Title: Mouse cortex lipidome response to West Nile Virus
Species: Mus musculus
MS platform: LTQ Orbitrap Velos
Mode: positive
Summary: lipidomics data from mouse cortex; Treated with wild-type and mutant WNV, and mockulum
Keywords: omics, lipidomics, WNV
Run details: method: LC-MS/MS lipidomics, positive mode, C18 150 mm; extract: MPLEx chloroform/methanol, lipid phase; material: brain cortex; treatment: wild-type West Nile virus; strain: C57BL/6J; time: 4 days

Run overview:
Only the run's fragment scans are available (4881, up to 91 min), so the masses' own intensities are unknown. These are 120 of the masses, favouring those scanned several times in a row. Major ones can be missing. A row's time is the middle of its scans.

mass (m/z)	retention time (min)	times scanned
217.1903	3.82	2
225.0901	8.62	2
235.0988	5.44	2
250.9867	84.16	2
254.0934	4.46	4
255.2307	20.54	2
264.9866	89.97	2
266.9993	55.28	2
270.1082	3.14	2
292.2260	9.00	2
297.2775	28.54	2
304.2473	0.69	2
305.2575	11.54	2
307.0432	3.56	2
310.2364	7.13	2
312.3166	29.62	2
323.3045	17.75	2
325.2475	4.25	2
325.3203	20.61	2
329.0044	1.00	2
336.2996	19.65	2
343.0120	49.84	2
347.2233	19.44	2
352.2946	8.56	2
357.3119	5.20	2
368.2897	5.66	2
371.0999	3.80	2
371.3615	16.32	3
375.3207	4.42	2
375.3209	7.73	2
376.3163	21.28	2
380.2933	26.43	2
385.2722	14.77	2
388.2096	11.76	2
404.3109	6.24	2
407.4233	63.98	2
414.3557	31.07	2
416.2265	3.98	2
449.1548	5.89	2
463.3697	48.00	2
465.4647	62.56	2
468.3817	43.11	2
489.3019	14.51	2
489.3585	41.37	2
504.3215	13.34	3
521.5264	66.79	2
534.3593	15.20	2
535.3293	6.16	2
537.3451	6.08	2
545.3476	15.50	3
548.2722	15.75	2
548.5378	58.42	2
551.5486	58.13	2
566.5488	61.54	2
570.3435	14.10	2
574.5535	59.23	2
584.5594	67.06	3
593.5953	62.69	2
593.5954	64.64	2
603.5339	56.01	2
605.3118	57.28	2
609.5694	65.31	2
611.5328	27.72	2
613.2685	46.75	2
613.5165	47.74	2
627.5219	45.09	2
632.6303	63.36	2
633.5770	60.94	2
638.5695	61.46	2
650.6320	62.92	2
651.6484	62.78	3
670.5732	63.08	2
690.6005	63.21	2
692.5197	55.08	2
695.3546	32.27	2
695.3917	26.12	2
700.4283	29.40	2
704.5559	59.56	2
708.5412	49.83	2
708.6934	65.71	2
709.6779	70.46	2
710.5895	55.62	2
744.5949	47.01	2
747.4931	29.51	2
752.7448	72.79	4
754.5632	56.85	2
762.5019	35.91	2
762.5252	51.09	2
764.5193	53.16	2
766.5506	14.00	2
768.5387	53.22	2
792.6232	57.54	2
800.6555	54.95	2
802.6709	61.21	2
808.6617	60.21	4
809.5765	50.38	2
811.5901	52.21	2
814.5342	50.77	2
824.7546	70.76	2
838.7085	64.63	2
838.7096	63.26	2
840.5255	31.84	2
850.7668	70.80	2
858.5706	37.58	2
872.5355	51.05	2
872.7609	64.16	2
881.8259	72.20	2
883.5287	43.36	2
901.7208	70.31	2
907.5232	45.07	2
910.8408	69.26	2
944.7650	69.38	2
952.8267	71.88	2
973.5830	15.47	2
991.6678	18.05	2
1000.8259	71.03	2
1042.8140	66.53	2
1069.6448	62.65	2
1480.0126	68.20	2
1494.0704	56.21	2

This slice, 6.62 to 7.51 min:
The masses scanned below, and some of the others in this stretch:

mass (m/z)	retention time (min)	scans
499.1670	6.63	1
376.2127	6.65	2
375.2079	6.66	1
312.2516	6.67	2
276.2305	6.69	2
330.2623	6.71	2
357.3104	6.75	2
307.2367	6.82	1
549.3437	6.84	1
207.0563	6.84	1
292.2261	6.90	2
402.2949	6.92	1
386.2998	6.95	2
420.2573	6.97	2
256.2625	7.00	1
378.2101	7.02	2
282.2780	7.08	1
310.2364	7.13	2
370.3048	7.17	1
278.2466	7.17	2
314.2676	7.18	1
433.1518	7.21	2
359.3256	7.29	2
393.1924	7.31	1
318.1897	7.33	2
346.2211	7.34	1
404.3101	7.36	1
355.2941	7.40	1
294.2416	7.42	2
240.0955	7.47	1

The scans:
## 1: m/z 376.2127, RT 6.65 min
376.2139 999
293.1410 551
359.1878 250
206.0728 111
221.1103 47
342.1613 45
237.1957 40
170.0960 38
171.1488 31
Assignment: C21H31ClN3O+; most likely C21H30ClN3O as [M+H]+. No structure assigned. (p = 0.78).
Annotated peaks:
  170.0960 = C12H12N+
  171.1488 = C9H19N2O+
  206.0728 = C12H13ClN+
  237.1957 = C14H25N2O+
  293.1410 = C16H22ClN2O+
  359.1878 = C21H28ClN2O+
  376.2139 = C21H31ClN3O+ (precursor)

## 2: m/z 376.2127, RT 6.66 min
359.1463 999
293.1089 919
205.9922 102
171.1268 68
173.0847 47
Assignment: Tentative composition C21H31ClN3O+. A better scan would help confirm this. Some main peaks are unassigned, so the spectrum may be mixed.

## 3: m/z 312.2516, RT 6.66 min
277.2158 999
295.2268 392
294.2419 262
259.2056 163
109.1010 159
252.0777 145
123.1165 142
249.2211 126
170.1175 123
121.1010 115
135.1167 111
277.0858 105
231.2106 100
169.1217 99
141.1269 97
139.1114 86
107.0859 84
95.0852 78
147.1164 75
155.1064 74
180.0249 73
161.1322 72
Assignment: Ion formula C18H34NO3+; adduct and structure open. (p = 1.00).
Annotated peaks:
  95.0852 = C7H11+
  107.0859 = C8H11+
  109.1010 = C8H13+
  121.1010 = C9H13+
  123.1165 = C9H15+
  135.1167 = C10H15+
  139.1114 = C9H15O+
  141.1269 = C9H17O+
  147.1164 = C11H15+
  155.1064 = C9H15O2+
  161.1322 = C12H17+
  169.1217 = C10H17O2+
  170.1175 = C9H16NO2+
  231.2106 = C17H27+
  249.2211 = C17H29O+
  259.2056 = C18H27O+
  277.2158 = C18H29O2+
  294.2419 = C18H32NO2+
  295.2268 = C18H31O3+

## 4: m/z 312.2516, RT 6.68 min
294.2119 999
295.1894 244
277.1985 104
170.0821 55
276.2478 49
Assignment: Ion formula C18H34NO3+; adduct and structure open. Another ion of the same compound would help confirm this. Some main peaks are unassigned, so the spectrum may be mixed.

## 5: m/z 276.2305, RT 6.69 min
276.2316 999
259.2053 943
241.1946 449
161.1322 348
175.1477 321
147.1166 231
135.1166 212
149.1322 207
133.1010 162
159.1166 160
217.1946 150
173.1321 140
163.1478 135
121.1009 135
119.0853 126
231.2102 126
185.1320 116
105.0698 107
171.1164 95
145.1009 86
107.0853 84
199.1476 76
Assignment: Ion formula C18H30NO+; adduct and structure open. (p = 0.98).
Annotated peaks:
  105.0698 = C8H9+
  107.0853 = C8H11+
  119.0853 = C9H11+
  121.1009 = C9H13+
  133.1010 = C10H13+
  135.1166 = C10H15+
  145.1009 = C11H13+
  147.1166 = C11H15+
  149.1322 = C11H17+
  159.1166 = C12H15+
  161.1322 = C12H17+
  163.1478 = C12H19+
  173.1321 = C13H17+
  175.1477 = C13H19+
  199.1476 = C15H19+
  217.1946 = C16H25+
  231.2102 = C17H27+
  241.1946 = C18H25+
  259.2053 = C18H27O+
  276.2316 = C18H30NO+ (precursor)

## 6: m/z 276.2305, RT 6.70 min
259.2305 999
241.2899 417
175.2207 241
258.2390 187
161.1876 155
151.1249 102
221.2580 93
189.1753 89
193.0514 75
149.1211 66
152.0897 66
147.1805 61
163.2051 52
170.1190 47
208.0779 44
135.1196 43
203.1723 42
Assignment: Tentative composition C18H30NO+. Some main peaks are unassigned, so the spectrum may be mixed.

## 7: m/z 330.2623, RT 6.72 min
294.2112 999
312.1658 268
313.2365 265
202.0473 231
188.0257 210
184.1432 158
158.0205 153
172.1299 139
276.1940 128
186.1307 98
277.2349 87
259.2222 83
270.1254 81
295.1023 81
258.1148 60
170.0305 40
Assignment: Tentative composition C18H36NO4+. Some main peaks are unassigned, so the spectrum may be mixed.

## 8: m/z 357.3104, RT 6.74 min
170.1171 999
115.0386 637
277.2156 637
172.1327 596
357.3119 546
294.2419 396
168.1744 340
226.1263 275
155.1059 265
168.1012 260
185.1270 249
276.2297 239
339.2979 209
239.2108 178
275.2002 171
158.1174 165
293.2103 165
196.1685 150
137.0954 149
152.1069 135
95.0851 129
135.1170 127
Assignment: Tentative composition C20H41N2O3+. (p = 0.72).
Annotated peaks:
  95.0851 = C7H11+
  115.0386 = C5H7O3+
  135.1170 = C10H15+
  137.0954 = C9H13O+
  152.1069 = C9H14NO+
  155.1059 = C9H15O2+
  158.1174 = C8H16NO2+
  168.1012 = C9H14NO2+
  168.1744 = C11H22N+
  170.1171 = C9H16NO2+
  172.1327 = C9H18NO2+
  196.1685 = C12H22NO+
  239.2108 = C14H27N2O+
  294.2419 = C18H32NO2+
  357.3119 = C20H41N2O3+ (precursor)

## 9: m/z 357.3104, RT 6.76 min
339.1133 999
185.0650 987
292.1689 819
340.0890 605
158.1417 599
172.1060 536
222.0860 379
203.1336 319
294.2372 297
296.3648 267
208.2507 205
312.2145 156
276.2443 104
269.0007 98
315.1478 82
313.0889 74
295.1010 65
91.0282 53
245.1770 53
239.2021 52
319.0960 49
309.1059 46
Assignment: Tentative composition C20H41N2O3+. A better scan would help confirm this. Some main peaks are unassigned, so the spectrum may be mixed.

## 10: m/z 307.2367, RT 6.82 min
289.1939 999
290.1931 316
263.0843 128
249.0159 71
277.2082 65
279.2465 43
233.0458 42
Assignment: Tentative composition C18H31N2O2+. A better scan would help confirm this. Some main peaks are unassigned, so the spectrum may be mixed.

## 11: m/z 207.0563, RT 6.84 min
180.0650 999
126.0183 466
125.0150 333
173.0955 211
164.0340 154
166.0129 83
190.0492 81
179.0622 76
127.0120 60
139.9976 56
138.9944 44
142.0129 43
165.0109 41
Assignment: Likely calcium adduct ion: CaC6H16N2OCl+. (p = 0.58)

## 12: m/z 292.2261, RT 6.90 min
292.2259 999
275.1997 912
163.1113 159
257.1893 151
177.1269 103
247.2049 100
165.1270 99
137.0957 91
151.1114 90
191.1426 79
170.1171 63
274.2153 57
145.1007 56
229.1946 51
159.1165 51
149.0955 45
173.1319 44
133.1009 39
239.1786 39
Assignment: Ion formula C18H30NO2+; adduct and structure open. (p = 1.00).
Annotated peaks:
  133.1009 = C10H13+
  137.0957 = C9H13O+
  145.1007 = C11H13+
  149.0955 = C10H13O+
  151.1114 = C10H15O+
  159.1165 = C12H15+
  163.1113 = C11H15O+
  165.1270 = C11H17O+
  170.1171 = C9H16NO2+
  173.1319 = C13H17+
  177.1269 = C12H17O+
  191.1426 = C13H19O+
  229.1946 = C17H25+
  239.1786 = C18H23+
  247.2049 = C17H27O+
  257.1893 = C18H25O+
  274.2153 = C18H28NO+
  275.1997 = C18H27O2+
  292.2259 = C18H30NO2+ (precursor)

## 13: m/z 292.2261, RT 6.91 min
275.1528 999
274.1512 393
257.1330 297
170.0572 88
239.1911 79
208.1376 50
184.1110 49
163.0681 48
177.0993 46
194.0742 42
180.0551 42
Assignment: Tentative composition C18H30NO2+. Some main peaks are unassigned, so the spectrum may be mixed.

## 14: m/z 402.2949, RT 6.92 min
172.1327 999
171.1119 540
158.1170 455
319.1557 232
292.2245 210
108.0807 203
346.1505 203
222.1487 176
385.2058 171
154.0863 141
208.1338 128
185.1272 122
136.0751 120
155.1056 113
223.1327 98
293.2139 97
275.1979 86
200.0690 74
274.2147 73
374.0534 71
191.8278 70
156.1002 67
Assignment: Fragments with one fitting formula: 154.0863 C8H12NO2+, 108.0807 C7H10N+. Formula candidates: C20H40N3O5+ 0.10.

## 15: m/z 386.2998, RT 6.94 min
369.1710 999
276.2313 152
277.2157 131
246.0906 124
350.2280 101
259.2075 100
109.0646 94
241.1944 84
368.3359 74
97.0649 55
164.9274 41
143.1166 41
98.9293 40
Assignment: Fragments with one fitting formula: 109.0646 C7H9O+, 97.0649 C6H9O+.

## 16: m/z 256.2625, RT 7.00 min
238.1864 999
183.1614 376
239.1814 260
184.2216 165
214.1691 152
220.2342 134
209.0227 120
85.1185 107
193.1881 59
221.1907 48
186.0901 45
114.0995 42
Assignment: Tentative composition C16H34NO+. A better scan would help confirm this.

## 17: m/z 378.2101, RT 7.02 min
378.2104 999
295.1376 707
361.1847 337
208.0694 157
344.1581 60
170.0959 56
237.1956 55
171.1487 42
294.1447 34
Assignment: Mass differences fit NH3 to 361.1847. Fragments with one fitting formula: 170.0959 C12H12N+.

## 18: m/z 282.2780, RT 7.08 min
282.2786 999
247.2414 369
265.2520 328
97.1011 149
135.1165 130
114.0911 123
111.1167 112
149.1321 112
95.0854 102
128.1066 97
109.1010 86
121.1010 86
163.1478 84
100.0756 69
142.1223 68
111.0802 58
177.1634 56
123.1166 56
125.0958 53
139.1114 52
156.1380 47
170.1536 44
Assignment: A weak lead: FA 18:1 amide, C18H35NO, [M+H]+. (p = 0.53).
Annotated peaks:
  95.0854 = C7H11+
  97.1011 = C7H13+
  100.0756 = C5H10NO+
  109.1010 = C8H13+
  111.0802 = C7H11O+
  111.1167 = C8H15+
  114.0911 = C6H12NO+
  121.1010 = C9H13+
  123.1166 = C9H15+
  125.0958 = C8H13O+
  128.1066 = C7H14NO+
  135.1165 = C10H15+
  139.1114 = C9H15O+
  142.1223 = C8H16NO+
  149.1321 = C11H17+
  156.1380 = C9H18NO+
  170.1536 = C10H20NO+
  247.2414 = C18H31+
  265.2520 = C18H33O+
  282.2786 = C18H36NO+ (precursor)

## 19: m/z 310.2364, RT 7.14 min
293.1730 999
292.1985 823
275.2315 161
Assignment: Ion formula C18H32NO3+; adduct and structure open. A better scan would help confirm this. Some main peaks are unassigned, so the spectrum may be mixed.

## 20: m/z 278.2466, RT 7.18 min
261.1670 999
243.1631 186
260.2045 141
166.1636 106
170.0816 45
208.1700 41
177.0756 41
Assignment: Ion formula C18H32NO+; adduct and structure open. A better scan would help confirm this. Some main peaks are unassigned, so the spectrum may be mixed.

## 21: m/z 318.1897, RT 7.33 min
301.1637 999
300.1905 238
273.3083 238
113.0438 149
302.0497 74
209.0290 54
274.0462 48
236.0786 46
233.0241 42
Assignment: Tentative composition C15H28NO6+. A better scan would help confirm this. (p = 0.84).
Annotated peaks:
  301.1637 = C15H25O6+

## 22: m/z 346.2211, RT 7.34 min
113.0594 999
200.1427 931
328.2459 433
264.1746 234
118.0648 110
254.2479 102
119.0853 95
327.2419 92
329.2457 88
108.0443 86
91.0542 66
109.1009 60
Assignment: Tentative composition C17H32NO6+. The call may need more than this one scan. (p = 0.66).
Annotated peaks:
  91.0542 = C7H7+
  109.1009 = C8H13+
  113.0594 = C6H9O2+
  119.0853 = C9H11+
  200.1427 = C14H18N+

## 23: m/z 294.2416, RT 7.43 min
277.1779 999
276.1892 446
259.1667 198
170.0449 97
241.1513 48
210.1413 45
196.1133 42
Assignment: Ion formula C18H32NO2+; adduct and structure open. A better scan would help confirm this. Some main peaks are unassigned, so the spectrum may be mixed.

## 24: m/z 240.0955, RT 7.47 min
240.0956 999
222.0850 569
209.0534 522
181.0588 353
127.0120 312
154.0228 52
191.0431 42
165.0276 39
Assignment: Tentative composition C13H17ClNO+. The selected precursor is its M+2 isotope peak.

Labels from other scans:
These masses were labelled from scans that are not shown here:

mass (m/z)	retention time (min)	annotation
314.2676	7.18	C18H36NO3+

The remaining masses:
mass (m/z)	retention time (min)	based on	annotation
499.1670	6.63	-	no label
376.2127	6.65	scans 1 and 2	probably C21H30ClN3O [M+H]+
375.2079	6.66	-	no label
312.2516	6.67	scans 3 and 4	C18H34NO3+
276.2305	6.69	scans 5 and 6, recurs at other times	C18H30NO+ (perhaps background, or a peak's tail)
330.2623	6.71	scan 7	tentatively C18H36NO4+ (the spectrum may be mixed)
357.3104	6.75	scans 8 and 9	tentatively C20H41N2O3+
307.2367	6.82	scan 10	tentatively C18H31N2O2+ (the spectrum may be mixed)
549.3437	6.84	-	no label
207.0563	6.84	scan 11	probably a calcium adduct ion
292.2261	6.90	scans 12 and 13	C18H30NO2+
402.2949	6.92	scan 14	no label
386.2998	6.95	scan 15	no label
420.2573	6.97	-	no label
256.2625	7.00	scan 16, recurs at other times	tentatively C16H34NO+ (perhaps background, or a peak's tail)
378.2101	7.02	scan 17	no label
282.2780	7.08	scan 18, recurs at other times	tentatively FA 18:1 amide, C18H35NO [M+H]+, usually a lab contaminant (perhaps background, or a peak's tail)
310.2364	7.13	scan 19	probably C18H32NO3+ (the spectrum may be mixed)
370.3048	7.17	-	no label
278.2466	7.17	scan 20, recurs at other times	probably C18H32NO+ (the spectrum may be mixed) (perhaps background, or a peak's tail)
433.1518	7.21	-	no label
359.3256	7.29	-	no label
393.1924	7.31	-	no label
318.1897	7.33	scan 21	tentatively C15H28NO6+
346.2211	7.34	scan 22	tentatively C17H32NO6+
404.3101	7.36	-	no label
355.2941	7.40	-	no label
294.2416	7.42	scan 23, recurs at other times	probably C18H32NO2+ (the spectrum may be mixed) (perhaps background, or a peak's tail)
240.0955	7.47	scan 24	perhaps an isotope peak of C13H17ClNO+